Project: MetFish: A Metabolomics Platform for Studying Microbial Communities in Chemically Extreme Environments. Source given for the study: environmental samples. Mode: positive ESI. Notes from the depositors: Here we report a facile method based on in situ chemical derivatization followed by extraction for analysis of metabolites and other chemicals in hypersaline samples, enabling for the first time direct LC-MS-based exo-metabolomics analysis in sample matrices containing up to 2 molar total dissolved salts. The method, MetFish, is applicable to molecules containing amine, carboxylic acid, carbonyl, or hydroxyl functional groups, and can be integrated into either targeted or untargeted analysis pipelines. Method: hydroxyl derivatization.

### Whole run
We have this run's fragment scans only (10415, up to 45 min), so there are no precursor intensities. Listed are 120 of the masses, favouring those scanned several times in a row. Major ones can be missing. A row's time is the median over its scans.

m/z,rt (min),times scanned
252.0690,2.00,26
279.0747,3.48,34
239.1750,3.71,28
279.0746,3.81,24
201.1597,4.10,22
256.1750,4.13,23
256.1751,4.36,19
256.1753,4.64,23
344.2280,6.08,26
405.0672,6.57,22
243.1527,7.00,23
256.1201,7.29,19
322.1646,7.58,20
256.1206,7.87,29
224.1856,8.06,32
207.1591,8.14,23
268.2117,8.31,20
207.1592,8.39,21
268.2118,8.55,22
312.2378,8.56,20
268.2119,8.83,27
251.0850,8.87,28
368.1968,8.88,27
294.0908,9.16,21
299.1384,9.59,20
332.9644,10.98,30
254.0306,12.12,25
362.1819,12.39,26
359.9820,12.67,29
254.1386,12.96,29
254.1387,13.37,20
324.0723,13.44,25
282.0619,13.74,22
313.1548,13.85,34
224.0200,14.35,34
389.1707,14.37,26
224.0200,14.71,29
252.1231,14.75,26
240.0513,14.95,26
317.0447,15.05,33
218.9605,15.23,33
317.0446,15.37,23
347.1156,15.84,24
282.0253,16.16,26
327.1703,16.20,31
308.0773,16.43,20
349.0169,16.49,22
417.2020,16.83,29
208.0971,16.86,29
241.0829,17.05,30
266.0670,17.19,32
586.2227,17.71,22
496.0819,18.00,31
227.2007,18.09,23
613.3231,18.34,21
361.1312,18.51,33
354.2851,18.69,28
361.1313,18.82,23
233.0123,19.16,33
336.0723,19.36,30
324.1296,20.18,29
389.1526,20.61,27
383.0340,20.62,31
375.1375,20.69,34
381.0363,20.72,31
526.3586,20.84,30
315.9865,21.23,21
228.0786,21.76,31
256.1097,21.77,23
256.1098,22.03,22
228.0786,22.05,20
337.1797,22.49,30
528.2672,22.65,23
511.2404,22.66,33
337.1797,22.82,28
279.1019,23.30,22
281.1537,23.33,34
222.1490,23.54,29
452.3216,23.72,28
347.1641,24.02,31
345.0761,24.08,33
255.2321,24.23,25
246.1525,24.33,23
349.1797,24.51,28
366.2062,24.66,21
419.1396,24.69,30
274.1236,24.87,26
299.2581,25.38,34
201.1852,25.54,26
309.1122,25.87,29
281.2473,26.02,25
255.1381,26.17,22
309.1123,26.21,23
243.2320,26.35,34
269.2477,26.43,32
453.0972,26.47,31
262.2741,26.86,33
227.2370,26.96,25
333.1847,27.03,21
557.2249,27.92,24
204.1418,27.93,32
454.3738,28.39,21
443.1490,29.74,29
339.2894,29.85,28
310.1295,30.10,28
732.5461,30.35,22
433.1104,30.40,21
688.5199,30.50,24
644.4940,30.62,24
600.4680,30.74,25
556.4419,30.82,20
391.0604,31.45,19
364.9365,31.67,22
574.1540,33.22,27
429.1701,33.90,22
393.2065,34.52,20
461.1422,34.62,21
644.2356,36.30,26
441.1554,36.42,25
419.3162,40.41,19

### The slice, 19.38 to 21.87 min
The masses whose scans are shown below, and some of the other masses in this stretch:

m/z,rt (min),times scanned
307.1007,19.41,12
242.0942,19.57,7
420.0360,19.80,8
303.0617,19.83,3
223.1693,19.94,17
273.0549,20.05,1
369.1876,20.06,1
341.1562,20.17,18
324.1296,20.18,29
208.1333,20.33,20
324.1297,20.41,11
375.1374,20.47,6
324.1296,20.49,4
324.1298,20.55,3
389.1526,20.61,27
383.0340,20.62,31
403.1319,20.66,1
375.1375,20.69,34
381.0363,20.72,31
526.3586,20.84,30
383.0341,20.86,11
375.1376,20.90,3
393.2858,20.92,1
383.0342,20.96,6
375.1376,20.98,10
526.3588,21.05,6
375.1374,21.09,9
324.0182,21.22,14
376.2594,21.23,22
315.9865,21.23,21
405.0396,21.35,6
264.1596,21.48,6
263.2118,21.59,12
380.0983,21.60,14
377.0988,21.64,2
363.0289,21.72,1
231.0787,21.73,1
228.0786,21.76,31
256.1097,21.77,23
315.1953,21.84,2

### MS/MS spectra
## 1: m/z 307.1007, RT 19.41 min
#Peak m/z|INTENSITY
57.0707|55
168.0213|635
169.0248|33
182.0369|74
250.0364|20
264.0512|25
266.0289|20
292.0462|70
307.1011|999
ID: Likely formula C16H16ClFN2O ([M+H]+, ion C16H17ClFN2O+). (p = 0.76).
Peaks: 57.0707: C4H9+; 168.0213: C8H7ClNO+ (loss of C8H10FN); 182.0369: C9H9ClNO+ (loss of C7H8FN); 307.1011: C16H17ClFN2O+ (precursor)

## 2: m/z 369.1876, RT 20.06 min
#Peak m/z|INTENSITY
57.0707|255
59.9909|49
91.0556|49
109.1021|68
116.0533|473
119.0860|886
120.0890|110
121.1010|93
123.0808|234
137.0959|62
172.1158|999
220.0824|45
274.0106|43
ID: Fragments with one fitting formula: 123.0808 C8H11O+, 119.0860 C9H11+, 109.1021 C8H13+.

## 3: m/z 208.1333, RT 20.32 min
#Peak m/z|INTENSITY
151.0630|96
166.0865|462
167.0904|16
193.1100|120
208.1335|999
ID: The ion is C12H18NO2+. (p = 0.99).
Peaks: 151.0630: C8H9NO2+•; 166.0865: C9H12NO2+ (loss of C3H6); 193.1100: C11H15NO2+•; 208.1335: C12H18NO2+ (precursor)

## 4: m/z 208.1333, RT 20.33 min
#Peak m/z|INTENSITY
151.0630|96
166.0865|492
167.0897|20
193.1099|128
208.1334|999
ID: The ion is C12H18NO2+. (p = 0.99).
Peaks: 151.0630: C8H9NO2+•; 166.0865: C9H12NO2+ (loss of C3H6); 193.1099: C11H15NO2+•; 208.1334: C12H18NO2+ (precursor)

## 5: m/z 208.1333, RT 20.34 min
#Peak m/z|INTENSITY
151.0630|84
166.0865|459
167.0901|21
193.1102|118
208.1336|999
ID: The ion is C12H18NO2+. (p = 0.99).
Peaks: 151.0630: C8H9NO2+•; 166.0865: C9H12NO2+ (loss of C3H6); 193.1102: C11H15NO2+•; 208.1336: C12H18NO2+ (precursor)

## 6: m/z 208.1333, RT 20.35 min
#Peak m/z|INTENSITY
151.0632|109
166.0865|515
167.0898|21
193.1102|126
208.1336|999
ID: The ion is C12H18NO2+. (p = 0.99).
Peaks: 151.0632: C8H9NO2+•; 166.0865: C9H12NO2+ (loss of C3H6); 193.1102: C11H15NO2+•; 208.1336: C12H18NO2+ (precursor)

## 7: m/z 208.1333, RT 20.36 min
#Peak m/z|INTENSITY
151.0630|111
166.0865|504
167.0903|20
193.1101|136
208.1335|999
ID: The ion is C12H18NO2+. (p = 0.99).
Peaks: 151.0630: C8H9NO2+•; 166.0865: C9H12NO2+ (loss of C3H6); 193.1101: C11H15NO2+•; 208.1335: C12H18NO2+ (precursor)

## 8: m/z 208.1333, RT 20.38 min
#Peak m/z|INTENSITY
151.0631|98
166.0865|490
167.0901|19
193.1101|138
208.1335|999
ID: The ion is C12H18NO2+. (p = 0.99).
Peaks: 151.0631: C8H9NO2+•; 166.0865: C9H12NO2+ (loss of C3H6); 193.1101: C11H15NO2+•; 208.1335: C12H18NO2+ (precursor)

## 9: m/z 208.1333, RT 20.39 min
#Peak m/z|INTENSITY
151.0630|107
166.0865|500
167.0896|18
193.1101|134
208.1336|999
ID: The ion is C12H18NO2+. (p = 0.99).
Peaks: 151.0630: C8H9NO2+•; 166.0865: C9H12NO2+ (loss of C3H6); 193.1101: C11H15NO2+•; 208.1336: C12H18NO2+ (precursor)

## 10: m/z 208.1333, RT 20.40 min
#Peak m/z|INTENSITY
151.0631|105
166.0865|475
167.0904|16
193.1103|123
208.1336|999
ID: The ion is C12H18NO2+. (p = 0.99).
Peaks: 151.0631: C8H9NO2+•; 166.0865: C9H12NO2+ (loss of C3H6); 193.1103: C11H15NO2+•; 208.1336: C12H18NO2+ (precursor)

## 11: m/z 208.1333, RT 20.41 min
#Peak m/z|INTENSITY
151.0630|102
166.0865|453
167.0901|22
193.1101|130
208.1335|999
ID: The ion is C12H18NO2+. (p = 0.99).
Peaks: 151.0630: C8H9NO2+•; 166.0865: C9H12NO2+ (loss of C3H6); 193.1101: C11H15NO2+•; 208.1335: C12H18NO2+ (precursor)

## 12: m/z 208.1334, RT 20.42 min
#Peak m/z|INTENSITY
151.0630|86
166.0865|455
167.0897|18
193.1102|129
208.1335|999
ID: The ion is C12H18NO2+. (p = 0.99).
Peaks: 151.0630: C8H9NO2+•; 166.0865: C9H12NO2+ (loss of C3H6); 193.1102: C11H15NO2+•; 208.1335: C12H18NO2+ (precursor)

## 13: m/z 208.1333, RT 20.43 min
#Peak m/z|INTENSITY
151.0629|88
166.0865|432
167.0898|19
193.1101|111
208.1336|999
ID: The ion is C12H18NO2+. (p = 0.99).
Peaks: 151.0629: C8H9NO2+•; 166.0865: C9H12NO2+ (loss of C3H6); 193.1101: C11H15NO2+•; 208.1336: C12H18NO2+ (precursor)

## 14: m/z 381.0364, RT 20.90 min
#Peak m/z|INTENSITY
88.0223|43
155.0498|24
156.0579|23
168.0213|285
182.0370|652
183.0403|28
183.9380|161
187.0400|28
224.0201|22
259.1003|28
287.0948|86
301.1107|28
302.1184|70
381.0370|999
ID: Tentative composition C17H19BrClN2O+. (p = 0.53).
Peaks: 168.0213: C8H7ClNO+; 182.0370: C9H9ClNO+ (loss of C8H10BrN); 259.1003: C15H16ClN2+ (loss of C2H3BrO); 301.1107: C17H18ClN2O+ (loss of HBr); 381.0370: C17H19BrClN2O+ (precursor)

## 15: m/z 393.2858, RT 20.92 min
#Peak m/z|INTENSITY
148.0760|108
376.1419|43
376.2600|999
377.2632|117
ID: Tentative composition C21H37N4O3+.

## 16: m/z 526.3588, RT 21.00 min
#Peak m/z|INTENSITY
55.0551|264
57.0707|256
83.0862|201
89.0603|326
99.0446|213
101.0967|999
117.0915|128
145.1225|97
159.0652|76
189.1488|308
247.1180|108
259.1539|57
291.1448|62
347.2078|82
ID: [M+NH4]+ of C25H48O10; a weak lead is bis[2-[2-(2-butoxyethoxy)ethoxy]ethyl] pentanedioate, CCCCOCCOCCOCCOC(=O)CCCC(=O)OCCOCCOCCOCCCC or something close to it. (p = 0.50).
Ranked candidates for C25H48O10 [M+NH4]+: bis[2-[2-(2-butoxyethoxy)ethoxy]ethyl] pentanedioate, CCCCOCCOCCOCCOC(=O)CCCC(=O)OCCOCCOCCOCCCC: 18%; CCCCOCCOCCOCCOC(=O)CCC(CCOCCOCCOCCCC)C(=O)O: 3%; something else: 79%
Peaks: 55.0551: C4H7+; 57.0707: C4H9+; 83.0862: C6H11+; 89.0603: C4H9O2+; 99.0446: C5H7O2+; 101.0967: C6H13O+; 117.0915: C6H13O2+; 145.1225: C8H17O2+; 159.0652: C7H11O4+; 189.1488: C10H21O3+; 247.1180: C11H19O6+

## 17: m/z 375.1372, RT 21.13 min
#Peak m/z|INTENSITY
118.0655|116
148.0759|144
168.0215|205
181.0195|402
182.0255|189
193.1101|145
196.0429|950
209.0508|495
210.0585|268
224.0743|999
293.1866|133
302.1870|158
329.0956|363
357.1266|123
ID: Fragments with one fitting formula: 148.0759 C9H10NO+, 118.0655 C8H8N+.

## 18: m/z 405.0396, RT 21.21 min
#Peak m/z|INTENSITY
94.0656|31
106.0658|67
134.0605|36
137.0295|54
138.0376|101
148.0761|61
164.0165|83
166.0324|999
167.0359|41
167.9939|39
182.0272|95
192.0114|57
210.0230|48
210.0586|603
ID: Likely formula C18H16N2O3S3 ([M+H]+, ion C18H17N2O3S3+). (p = 0.73).
Peaks: 106.0658: C7H8N+; 138.0376: C7H8NS+; 148.0761: C9H10NO+; 164.0165: C8H6NOS+; 166.0324: C8H8NOS+; 182.0272: C8H8NO2S+; 192.0114: C9H6NO2S+; 210.0230: C9H8NO3S+ (loss of C9H9NS2); 210.0586: C10H12NO2S+ (loss of C8H5NOS2)

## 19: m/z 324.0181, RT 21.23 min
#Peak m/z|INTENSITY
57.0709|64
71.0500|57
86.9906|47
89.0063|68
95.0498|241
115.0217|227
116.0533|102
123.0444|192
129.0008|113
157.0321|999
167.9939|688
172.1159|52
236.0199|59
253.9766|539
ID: Ranked ion formulas (unconfirmed): C13H10NO7S+ 0.25. Fragments with one fitting formula: 123.0444 C7H7O2+, 95.0498 C6H7O+, 71.0500 C4H7O+.

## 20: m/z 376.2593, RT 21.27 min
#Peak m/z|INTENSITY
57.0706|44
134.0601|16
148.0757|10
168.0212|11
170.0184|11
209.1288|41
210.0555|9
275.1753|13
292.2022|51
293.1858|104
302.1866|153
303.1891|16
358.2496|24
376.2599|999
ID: The ion is C21H34N3O3+.

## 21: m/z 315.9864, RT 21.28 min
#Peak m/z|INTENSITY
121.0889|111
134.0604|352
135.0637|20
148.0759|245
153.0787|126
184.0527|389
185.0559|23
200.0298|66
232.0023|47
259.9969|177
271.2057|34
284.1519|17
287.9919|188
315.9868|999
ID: Ranked ion formulas (unconfirmed): C12H11ClNO3S2+ 0.11. Mass differences fit CO to 287.9919.

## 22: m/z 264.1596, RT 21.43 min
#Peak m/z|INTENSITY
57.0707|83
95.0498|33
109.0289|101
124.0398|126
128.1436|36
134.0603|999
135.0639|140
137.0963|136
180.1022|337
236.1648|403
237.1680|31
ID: The ion is C15H22NO3+. (p = 0.99).
Peaks: 57.0707: C4H9+; 109.0289: C6H5O2+ (loss of C9H17NO); 124.0398: C6H6NO2+ (loss of C9H16O); 134.0603: C8H8NO+ (loss of C7H14O2); 137.0963: C9H13O+ (loss of C6H9NO2); 180.1022: C10H14NO2+ (loss of C5H8O); 236.1648: C14H22NO2+ (loss of CO)

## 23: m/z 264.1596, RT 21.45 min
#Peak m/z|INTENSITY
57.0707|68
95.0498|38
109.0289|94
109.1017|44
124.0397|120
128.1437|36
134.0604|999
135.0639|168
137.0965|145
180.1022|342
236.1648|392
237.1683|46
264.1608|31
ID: The ion is C15H22NO3+. (p = 0.99).
Peaks: 57.0707: C4H9+; 109.0289: C6H5O2+ (loss of C9H17NO); 109.1017: C8H13+ (loss of C7H9NO3); 124.0397: C6H6NO2+ (loss of C9H16O); 134.0604: C8H8NO+ (loss of C7H14O2); 137.0965: C9H13O+ (loss of C6H9NO2); 180.1022: C10H14NO2+ (loss of C5H8O); 236.1648: C14H22NO2+ (loss of CO); 264.1608: C15H22NO3+ (precursor)

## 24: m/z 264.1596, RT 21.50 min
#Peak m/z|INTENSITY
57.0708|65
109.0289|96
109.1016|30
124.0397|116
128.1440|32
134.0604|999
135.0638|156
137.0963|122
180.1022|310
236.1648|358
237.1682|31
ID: The ion is C15H22NO3+. (p = 0.99).
Peaks: 57.0708: C4H9+; 109.0289: C6H5O2+ (loss of C9H17NO); 124.0397: C6H6NO2+ (loss of C9H16O); 134.0604: C8H8NO+ (loss of C7H14O2); 137.0963: C9H13O+ (loss of C6H9NO2); 180.1022: C10H14NO2+ (loss of C5H8O); 236.1648: C14H22NO2+ (loss of CO)

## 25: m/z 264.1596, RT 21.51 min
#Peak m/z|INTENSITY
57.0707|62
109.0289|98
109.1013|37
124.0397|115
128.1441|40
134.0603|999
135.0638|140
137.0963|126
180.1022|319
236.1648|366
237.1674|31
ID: The ion is C15H22NO3+. (p = 0.99).
Peaks: 57.0707: C4H9+; 109.0289: C6H5O2+ (loss of C9H17NO); 124.0397: C6H6NO2+ (loss of C9H16O); 128.1441: C8H18N+ (loss of C7H4O3); 134.0603: C8H8NO+ (loss of C7H14O2); 137.0963: C9H13O+ (loss of C6H9NO2); 180.1022: C10H14NO2+ (loss of C5H8O); 236.1648: C14H22NO2+ (loss of CO)

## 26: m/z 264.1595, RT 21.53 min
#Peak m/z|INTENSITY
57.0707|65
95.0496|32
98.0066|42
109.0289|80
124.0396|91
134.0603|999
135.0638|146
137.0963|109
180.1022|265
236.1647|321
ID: The ion is C15H22NO3+. (p = 0.99).
Peaks: 57.0707: C4H9+; 109.0289: C6H5O2+ (loss of C9H17NO); 124.0396: C6H6NO2+ (loss of C9H16O); 134.0603: C8H8NO+ (loss of C7H14O2); 137.0963: C9H13O+ (loss of C6H9NO2); 180.1022: C10H14NO2+ (loss of C5H8O)

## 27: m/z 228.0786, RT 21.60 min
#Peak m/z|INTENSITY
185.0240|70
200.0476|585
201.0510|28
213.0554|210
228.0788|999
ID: Likely formula C11H14ClNO2 ([M+H]+, ion C11H15ClNO2+). (p = 0.73).
Ranked candidates for C11H14ClNO2 [M+H]+: ethyl 3-chloro-4-(dimethylamino)benzoate, CCOC(=O)c1ccc(N(C)C)c(Cl)c1: 12%; ethyl 3-chloro-5-(dimethylamino)benzoate, CCOC(=O)c1cc(Cl)cc(N(C)C)c1: 8%; ethyl 2-chloro-4-(dimethylamino)benzoate, CCOC(=O)c1ccc(N(C)C)cc1Cl: 3%; something else: 77%
Peaks: 185.0240: C8H8ClNO2+•; 200.0476: C9H11ClNO2+ (loss of C2H4); 213.0554: C10H12ClNO2+•; 228.0788: C11H15ClNO2+ (precursor)

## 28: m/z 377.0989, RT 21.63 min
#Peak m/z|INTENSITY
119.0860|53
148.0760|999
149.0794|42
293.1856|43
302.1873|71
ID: Ranked ion formulas (unconfirmed): C18H21N2O3S2+ 0.55. The first would be C18H20N2O3S2 as [M+H]+. Assuming C18H21N2O3S2+: assigned ions: 148.0760 C9H10NO+, 119.0860 C9H11+.

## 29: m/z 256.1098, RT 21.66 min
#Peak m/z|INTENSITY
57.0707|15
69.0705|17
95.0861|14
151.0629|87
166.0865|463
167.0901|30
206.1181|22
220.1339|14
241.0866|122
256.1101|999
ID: Tentative composition C13H19ClNO2+. (p = 0.58).
Ranked candidates for C13H18ClNO2 [M+H]+: CN(C)c1ccc(C(=O)OCCCCCl)cc1 (in silico): 14%; something else: 86%
Peaks: 151.0629: C8H9NO2+•; 166.0865: C9H12NO2+ (loss of C4H7Cl); 206.1181: C12H16NO2+ (loss of CH3Cl); 256.1101: C13H19ClNO2+ (precursor)

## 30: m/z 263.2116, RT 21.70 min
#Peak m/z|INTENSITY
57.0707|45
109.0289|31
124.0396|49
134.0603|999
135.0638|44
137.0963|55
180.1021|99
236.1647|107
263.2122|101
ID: Tentative composition C16H27N2O+. (p = 0.56).
Peaks: 57.0707: C4H9+; 134.0603: C8H8NO+ (loss of C8H19N); 137.0963: C9H13O+ (loss of C7H14N2); 263.2122: C16H27N2O+ (precursor)

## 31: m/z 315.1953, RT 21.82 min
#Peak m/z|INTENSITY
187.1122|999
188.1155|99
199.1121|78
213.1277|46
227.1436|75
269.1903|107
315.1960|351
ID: [M+H]+, C20H26O3, CC(C)c1ccc2c(c1)C(=O)CC1C(C)(C(=O)O)CCCC21C, 1,4a-dimethyl-9-oxo-7-propan-2-yl-3,4,10,10a-tetrahydro-2H-phenanthrene-1-carboxylic acid [level 2].
Peaks: 187.1122: C13H15O+ (loss of C7H12O2); 199.1121: C14H15O+ (loss of C6H12O2); 213.1277: C15H17O+ (loss of C5H10O2); 227.1436: C16H19O+ (loss of C4H8O2); 315.1960: C20H27O3+ (precursor)

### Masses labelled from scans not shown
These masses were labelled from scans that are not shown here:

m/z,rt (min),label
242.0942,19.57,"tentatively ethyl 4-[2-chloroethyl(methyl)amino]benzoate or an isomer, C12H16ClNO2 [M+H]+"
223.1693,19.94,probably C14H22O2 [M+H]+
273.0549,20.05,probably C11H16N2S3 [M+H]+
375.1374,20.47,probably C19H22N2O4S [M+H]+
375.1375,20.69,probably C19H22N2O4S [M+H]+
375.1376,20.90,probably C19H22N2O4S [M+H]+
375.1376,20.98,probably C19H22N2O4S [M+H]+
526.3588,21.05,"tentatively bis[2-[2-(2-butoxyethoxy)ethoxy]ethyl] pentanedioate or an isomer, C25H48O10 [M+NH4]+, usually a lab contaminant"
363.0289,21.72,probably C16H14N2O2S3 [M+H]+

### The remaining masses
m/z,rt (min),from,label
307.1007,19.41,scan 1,probably C16H16ClFN2O [M+H]+
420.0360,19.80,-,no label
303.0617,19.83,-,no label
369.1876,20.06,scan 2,no label
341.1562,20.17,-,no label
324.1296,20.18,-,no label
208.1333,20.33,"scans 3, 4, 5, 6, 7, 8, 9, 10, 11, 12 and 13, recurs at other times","C12H18NO2+ (perhaps background, or a peak's tail)"
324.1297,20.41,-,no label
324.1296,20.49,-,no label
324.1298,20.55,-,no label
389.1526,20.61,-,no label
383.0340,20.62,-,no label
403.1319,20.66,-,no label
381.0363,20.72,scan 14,tentatively C17H19BrClN2O+
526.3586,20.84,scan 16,"tentatively bis[2-[2-(2-butoxyethoxy)ethoxy]ethyl] pentanedioate or an isomer, C25H48O10 [M+NH4]+, usually a lab contaminant"
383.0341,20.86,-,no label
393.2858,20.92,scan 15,tentatively C21H37N4O3+
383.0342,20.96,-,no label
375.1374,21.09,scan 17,no label
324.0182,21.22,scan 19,no label
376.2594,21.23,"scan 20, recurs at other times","probably C21H34N3O3+ (perhaps background, or a peak's tail)"
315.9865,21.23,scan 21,no label
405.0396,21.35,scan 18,probably C18H16N2O3S3 [M+H]+
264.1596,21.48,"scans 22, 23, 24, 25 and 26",C15H22NO3+
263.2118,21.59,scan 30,tentatively C16H27N2O+
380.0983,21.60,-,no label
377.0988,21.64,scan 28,no label
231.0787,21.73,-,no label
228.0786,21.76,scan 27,probably C11H14ClNO2 [M+H]+
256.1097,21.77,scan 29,tentatively C13H19ClNO2+
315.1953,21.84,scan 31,"putatively 1,4a-dimethyl-9-oxo-7-propan-2-yl-3,4,10,10a-tetrahydro-2H-phenanthrene-1-carboxylic acid, C20H26O3 [M+H]+"